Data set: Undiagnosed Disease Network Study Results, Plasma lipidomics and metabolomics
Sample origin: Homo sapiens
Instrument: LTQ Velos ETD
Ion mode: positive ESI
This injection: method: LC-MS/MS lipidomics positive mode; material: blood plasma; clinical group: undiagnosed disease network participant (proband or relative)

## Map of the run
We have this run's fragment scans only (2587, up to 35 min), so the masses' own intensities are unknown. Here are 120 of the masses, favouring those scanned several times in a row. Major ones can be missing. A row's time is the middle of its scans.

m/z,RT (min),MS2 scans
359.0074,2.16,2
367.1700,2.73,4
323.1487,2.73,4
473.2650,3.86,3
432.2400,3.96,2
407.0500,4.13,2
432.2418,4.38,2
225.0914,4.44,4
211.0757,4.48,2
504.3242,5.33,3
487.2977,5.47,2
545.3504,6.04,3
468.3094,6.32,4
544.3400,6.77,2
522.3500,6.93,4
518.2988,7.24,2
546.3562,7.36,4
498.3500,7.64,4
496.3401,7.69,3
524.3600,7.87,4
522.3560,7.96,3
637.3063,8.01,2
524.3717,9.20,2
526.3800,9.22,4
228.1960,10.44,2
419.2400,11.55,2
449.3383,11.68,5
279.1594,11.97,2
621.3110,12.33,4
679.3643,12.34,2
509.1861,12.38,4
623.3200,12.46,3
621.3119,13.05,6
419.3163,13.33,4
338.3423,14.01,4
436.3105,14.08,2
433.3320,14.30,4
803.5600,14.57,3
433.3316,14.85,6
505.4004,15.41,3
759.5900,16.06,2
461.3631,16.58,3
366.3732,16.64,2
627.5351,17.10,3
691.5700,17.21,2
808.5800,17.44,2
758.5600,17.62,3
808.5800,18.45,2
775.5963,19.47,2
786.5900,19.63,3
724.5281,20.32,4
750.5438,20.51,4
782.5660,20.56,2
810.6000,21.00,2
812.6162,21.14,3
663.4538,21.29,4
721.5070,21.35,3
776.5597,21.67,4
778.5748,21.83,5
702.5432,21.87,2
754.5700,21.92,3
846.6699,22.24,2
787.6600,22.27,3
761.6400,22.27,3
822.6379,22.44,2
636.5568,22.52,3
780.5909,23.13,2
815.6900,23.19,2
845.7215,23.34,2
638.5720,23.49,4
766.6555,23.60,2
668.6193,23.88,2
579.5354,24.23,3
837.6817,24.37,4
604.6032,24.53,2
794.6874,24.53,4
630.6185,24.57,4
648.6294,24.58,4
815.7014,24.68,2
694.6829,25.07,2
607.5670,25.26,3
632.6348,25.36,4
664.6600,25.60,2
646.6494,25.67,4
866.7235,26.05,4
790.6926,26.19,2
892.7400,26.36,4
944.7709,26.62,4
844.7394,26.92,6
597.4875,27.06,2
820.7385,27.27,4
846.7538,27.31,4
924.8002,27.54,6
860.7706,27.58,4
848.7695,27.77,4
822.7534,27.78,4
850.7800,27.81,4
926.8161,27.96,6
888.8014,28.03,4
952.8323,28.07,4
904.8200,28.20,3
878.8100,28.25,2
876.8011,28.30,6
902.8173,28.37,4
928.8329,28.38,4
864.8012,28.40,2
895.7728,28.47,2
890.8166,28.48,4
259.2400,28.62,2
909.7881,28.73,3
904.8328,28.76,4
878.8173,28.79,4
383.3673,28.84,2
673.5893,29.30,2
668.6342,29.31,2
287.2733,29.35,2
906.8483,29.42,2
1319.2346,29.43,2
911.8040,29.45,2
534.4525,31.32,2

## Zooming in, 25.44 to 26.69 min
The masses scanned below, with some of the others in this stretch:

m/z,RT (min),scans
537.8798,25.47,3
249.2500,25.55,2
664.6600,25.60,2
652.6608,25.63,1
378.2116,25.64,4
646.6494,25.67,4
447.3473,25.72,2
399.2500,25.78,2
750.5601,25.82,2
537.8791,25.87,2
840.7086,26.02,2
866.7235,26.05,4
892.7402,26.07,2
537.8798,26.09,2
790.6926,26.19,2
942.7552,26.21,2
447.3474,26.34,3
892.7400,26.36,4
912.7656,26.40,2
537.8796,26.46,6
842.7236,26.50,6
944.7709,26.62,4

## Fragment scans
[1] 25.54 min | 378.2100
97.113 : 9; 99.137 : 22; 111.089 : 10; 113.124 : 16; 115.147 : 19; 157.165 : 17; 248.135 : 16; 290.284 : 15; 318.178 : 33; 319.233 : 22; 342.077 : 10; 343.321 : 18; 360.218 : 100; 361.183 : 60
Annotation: Neutral losses: NH3 to 361.183.

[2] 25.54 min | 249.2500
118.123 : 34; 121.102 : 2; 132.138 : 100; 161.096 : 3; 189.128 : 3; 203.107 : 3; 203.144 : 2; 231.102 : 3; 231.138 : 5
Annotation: No confident match or formula.

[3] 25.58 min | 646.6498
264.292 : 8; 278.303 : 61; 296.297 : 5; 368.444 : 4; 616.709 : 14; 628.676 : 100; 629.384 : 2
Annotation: Best ion formula, uncertain: C43H84NO2+. A better scan would help confirm this. Much of the strong signal is not assigned to this ion.

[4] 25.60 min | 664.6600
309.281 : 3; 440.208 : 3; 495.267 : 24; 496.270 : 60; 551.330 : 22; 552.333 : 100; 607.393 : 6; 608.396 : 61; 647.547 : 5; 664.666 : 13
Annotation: Best ion formula, uncertain: C43H86NO3+. Much of the strong signal is not assigned to this ion.

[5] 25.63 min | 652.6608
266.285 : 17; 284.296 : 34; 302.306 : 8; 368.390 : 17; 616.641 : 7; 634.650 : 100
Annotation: Losses: H2O (water) to 634.650, H4O2 (two waters) to 616.641. [M+H]+ of Cer 42:0;O2, C42H85NO3; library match, given at the level the spectrum supports. (ceramide)

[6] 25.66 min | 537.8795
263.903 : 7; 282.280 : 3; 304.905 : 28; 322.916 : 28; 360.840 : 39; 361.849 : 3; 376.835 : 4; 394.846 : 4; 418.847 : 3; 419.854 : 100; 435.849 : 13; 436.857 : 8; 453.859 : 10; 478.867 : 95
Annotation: Likely inorganic or metal-containing ion.

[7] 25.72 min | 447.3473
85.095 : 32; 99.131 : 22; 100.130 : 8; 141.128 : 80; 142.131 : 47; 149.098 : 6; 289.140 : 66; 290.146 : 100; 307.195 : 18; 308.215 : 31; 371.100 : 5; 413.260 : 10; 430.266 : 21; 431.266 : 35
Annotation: Best ion formula, uncertain: C28H47O4+. Much of the strong signal is not assigned to this ion.

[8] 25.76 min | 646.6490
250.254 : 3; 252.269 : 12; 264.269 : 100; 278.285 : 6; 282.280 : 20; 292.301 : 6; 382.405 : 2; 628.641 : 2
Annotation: Assigned product ions: 292.301 C20H38N+, 282.280 C18H36NO+, 278.285 C19H36N+, 264.269 C18H34N+, 252.269 C17H34N+. ceramide; Cer 18:1;O2/25:0; C43H85NO3; [M+H-H2O]+.

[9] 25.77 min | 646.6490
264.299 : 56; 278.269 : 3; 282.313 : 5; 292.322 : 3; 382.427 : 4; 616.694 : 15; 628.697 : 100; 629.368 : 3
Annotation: The ion is C43H84NO2+. A better scan would help confirm this. Much of the strong signal is not assigned to this ion.

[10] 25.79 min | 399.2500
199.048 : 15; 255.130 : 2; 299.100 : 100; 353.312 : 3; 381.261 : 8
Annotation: The ion is C18H40O7P+. A better scan would help confirm this. Much of the strong signal is not assigned to this ion.

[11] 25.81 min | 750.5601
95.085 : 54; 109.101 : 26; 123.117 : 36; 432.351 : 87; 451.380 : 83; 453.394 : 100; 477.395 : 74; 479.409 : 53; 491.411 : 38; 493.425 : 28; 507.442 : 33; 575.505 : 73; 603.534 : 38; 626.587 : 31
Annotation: By mass alone: 123.117 C9H15+, 109.101 C8H13+, 95.085 C7H11+.

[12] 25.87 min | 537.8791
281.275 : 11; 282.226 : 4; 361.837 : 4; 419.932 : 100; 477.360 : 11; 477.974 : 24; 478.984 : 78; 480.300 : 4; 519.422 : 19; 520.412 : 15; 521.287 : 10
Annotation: Likely inorganic or metal-containing ion. A better scan would help confirm this.

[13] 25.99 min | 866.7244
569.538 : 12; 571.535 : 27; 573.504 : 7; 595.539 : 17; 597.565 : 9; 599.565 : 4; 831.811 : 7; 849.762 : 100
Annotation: Best ion formula, uncertain: C55H96NO6+. A better scan would help confirm this. Much of the strong signal is not assigned to this ion.

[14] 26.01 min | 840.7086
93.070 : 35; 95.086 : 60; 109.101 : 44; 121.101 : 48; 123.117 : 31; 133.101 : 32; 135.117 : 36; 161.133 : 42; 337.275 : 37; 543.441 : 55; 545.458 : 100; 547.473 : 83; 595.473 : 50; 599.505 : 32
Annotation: Fragment formulas: 595.473 C39H63O4+, 547.473 C35H63O4+, 545.458 C35H61O4+, 543.441 C35H59O4+, 121.101 C9H13+, 95.086 C7H11+. [M+NH4]+ of TG 50:6, C53H90O6 (rule-based lipid annotation).

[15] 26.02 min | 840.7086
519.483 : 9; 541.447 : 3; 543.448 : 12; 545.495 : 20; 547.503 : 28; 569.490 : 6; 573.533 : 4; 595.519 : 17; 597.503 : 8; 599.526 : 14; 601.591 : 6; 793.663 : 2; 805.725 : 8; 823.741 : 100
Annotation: Best ion formula, uncertain: C53H94NO6+. A better scan would help confirm this.

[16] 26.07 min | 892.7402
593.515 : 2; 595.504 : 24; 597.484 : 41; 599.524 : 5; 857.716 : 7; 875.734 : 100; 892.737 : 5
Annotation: Best ion formula, uncertain: C57H98NO6+.

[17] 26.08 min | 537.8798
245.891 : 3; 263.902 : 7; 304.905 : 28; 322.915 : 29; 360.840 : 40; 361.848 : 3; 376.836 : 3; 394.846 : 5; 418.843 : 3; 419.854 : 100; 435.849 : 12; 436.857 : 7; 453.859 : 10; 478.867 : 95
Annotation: Likely inorganic or metal-containing ion.

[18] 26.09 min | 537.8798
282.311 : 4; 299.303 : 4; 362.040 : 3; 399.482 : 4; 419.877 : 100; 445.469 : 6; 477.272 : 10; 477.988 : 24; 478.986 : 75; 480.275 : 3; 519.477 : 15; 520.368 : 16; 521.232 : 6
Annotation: Likely inorganic or metal-containing ion. A better scan would help confirm this.

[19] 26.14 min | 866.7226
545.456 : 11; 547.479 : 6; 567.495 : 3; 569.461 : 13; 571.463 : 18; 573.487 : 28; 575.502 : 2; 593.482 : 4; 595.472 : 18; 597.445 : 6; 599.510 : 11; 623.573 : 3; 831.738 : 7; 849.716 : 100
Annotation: Peaks explained: 595.472 C39H63O4+, 573.487 C37H65O4+, 545.456 C35H61O4+. triacylglycerol; TG 52:7; C55H92O6; [M+NH4]+.

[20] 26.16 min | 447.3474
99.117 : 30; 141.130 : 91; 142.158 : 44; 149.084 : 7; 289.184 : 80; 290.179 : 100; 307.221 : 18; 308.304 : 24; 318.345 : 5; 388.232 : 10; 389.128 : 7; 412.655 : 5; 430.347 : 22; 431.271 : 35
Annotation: Best ion formula, uncertain: C28H47O4+. Much of the strong signal is not assigned to this ion.

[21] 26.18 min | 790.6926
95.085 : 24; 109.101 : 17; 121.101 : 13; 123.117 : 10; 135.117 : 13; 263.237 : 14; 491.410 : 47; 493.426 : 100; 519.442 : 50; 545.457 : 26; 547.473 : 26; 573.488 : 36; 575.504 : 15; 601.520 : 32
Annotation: Assigned ions: 519.442 C33H59O4+, 493.426 C31H57O4+. [M+NH4]+ of TG 46:3, C49H88O6 (rule-based lipid annotation). Sum composition; the individual chains are not resolved.

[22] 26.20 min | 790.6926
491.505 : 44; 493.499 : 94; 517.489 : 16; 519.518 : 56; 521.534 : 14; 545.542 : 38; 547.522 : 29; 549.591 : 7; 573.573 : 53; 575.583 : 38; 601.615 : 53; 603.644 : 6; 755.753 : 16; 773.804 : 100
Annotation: Peaks explained: 603.644 C42H83O+, 493.499 C33H65O2+. Best ion formula, uncertain: C49H92NO6+.

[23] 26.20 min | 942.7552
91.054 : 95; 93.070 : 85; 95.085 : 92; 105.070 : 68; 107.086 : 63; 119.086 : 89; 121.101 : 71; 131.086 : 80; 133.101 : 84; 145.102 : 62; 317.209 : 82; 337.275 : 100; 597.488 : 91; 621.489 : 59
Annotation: Peaks explained: 597.488 C39H65O4+, 337.275 C21H37O3+, 119.086 C9H11+, 95.085 C7H11+, 93.070 C7H9+, 91.054 C7H7+. [M+NH4]+ of TG 58:11, C61H96O6 (rule-based lipid annotation). Only the total of carbons and double bonds is known.

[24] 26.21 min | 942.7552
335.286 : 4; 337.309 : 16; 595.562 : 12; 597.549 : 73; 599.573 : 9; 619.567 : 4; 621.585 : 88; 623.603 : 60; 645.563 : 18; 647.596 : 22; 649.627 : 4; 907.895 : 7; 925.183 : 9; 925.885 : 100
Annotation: Best ion formula, uncertain: C61H100NO6+.

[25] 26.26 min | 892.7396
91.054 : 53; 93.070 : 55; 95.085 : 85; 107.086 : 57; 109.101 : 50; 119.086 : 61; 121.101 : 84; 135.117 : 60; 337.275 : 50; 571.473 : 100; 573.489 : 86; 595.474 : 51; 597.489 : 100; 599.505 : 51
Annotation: Fragment formulas: 597.489 C39H65O4+, 573.489 C37H65O4+, 571.473 C37H63O4+, 121.101 C9H13+, 119.086 C9H11+, 95.085 C7H11+. Lipid: TG 54:8 (C57H94O6, [M+NH4]+).

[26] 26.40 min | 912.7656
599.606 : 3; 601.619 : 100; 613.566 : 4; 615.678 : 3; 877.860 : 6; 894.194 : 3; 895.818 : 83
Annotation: Best ion formula, uncertain: C57H102NO7+. A better scan would help confirm this.

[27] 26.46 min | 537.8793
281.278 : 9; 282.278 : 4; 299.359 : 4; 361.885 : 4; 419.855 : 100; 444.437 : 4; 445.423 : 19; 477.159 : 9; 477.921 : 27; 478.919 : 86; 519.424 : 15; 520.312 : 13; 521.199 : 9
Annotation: Likely inorganic or metal-containing ion.

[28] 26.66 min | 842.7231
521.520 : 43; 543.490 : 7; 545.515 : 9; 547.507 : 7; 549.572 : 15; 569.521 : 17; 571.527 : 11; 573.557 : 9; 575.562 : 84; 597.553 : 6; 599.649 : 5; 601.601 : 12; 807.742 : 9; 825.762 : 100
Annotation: Assigned ions: 599.649 C43H83+, 545.515 C33H69O5+. Best ion formula, uncertain: C53H96NO6+.

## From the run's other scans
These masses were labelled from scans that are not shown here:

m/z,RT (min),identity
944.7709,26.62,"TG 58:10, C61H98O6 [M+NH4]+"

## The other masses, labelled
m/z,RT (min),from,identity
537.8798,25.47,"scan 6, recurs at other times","probably an inorganic or metal-containing ion (perhaps background, or a peak's tail)"
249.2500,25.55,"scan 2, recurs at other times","unknown (perhaps background, or a peak's tail)"
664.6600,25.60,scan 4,tentatively C43H86NO3+ (the spectrum may be mixed)
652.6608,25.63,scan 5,"putatively Cer 42:0;O2, C42H85NO3 [M+H]+"
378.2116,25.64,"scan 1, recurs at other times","unknown (perhaps background, or a peak's tail)"
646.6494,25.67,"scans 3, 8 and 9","Cer 18:1;O2/25:0, C43H85NO3 [M+H-H2O]+"
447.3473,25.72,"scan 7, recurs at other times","tentatively C28H47O4+ (the spectrum may be mixed) (perhaps background, or a peak's tail)"
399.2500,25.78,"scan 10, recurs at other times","probably C18H40O7P+ (the spectrum may be mixed) (perhaps background, or a peak's tail)"
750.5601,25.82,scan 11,unknown
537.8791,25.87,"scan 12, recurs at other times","probably an inorganic or metal-containing ion (perhaps background, or a peak's tail)"
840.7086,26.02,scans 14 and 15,"TG 50:6, C53H90O6 [M+NH4]+"
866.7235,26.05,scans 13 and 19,"TG 52:7, C55H92O6 [M+NH4]+"
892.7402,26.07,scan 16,tentatively C57H98NO6+
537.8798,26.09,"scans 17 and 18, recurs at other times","probably an inorganic or metal-containing ion (perhaps background, or a peak's tail)"
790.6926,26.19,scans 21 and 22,"TG 46:3, C49H88O6 [M+NH4]+"
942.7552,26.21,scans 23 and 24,"TG 58:11, C61H96O6 [M+NH4]+"
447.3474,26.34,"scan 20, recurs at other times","tentatively C28H47O4+ (the spectrum may be mixed) (perhaps background, or a peak's tail)"
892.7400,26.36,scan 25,"TG 54:8, C57H94O6 [M+NH4]+"
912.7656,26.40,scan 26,tentatively C57H102NO7+
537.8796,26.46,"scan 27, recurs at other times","probably an inorganic or metal-containing ion (perhaps background, or a peak's tail)"
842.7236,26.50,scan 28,tentatively C53H96NO6+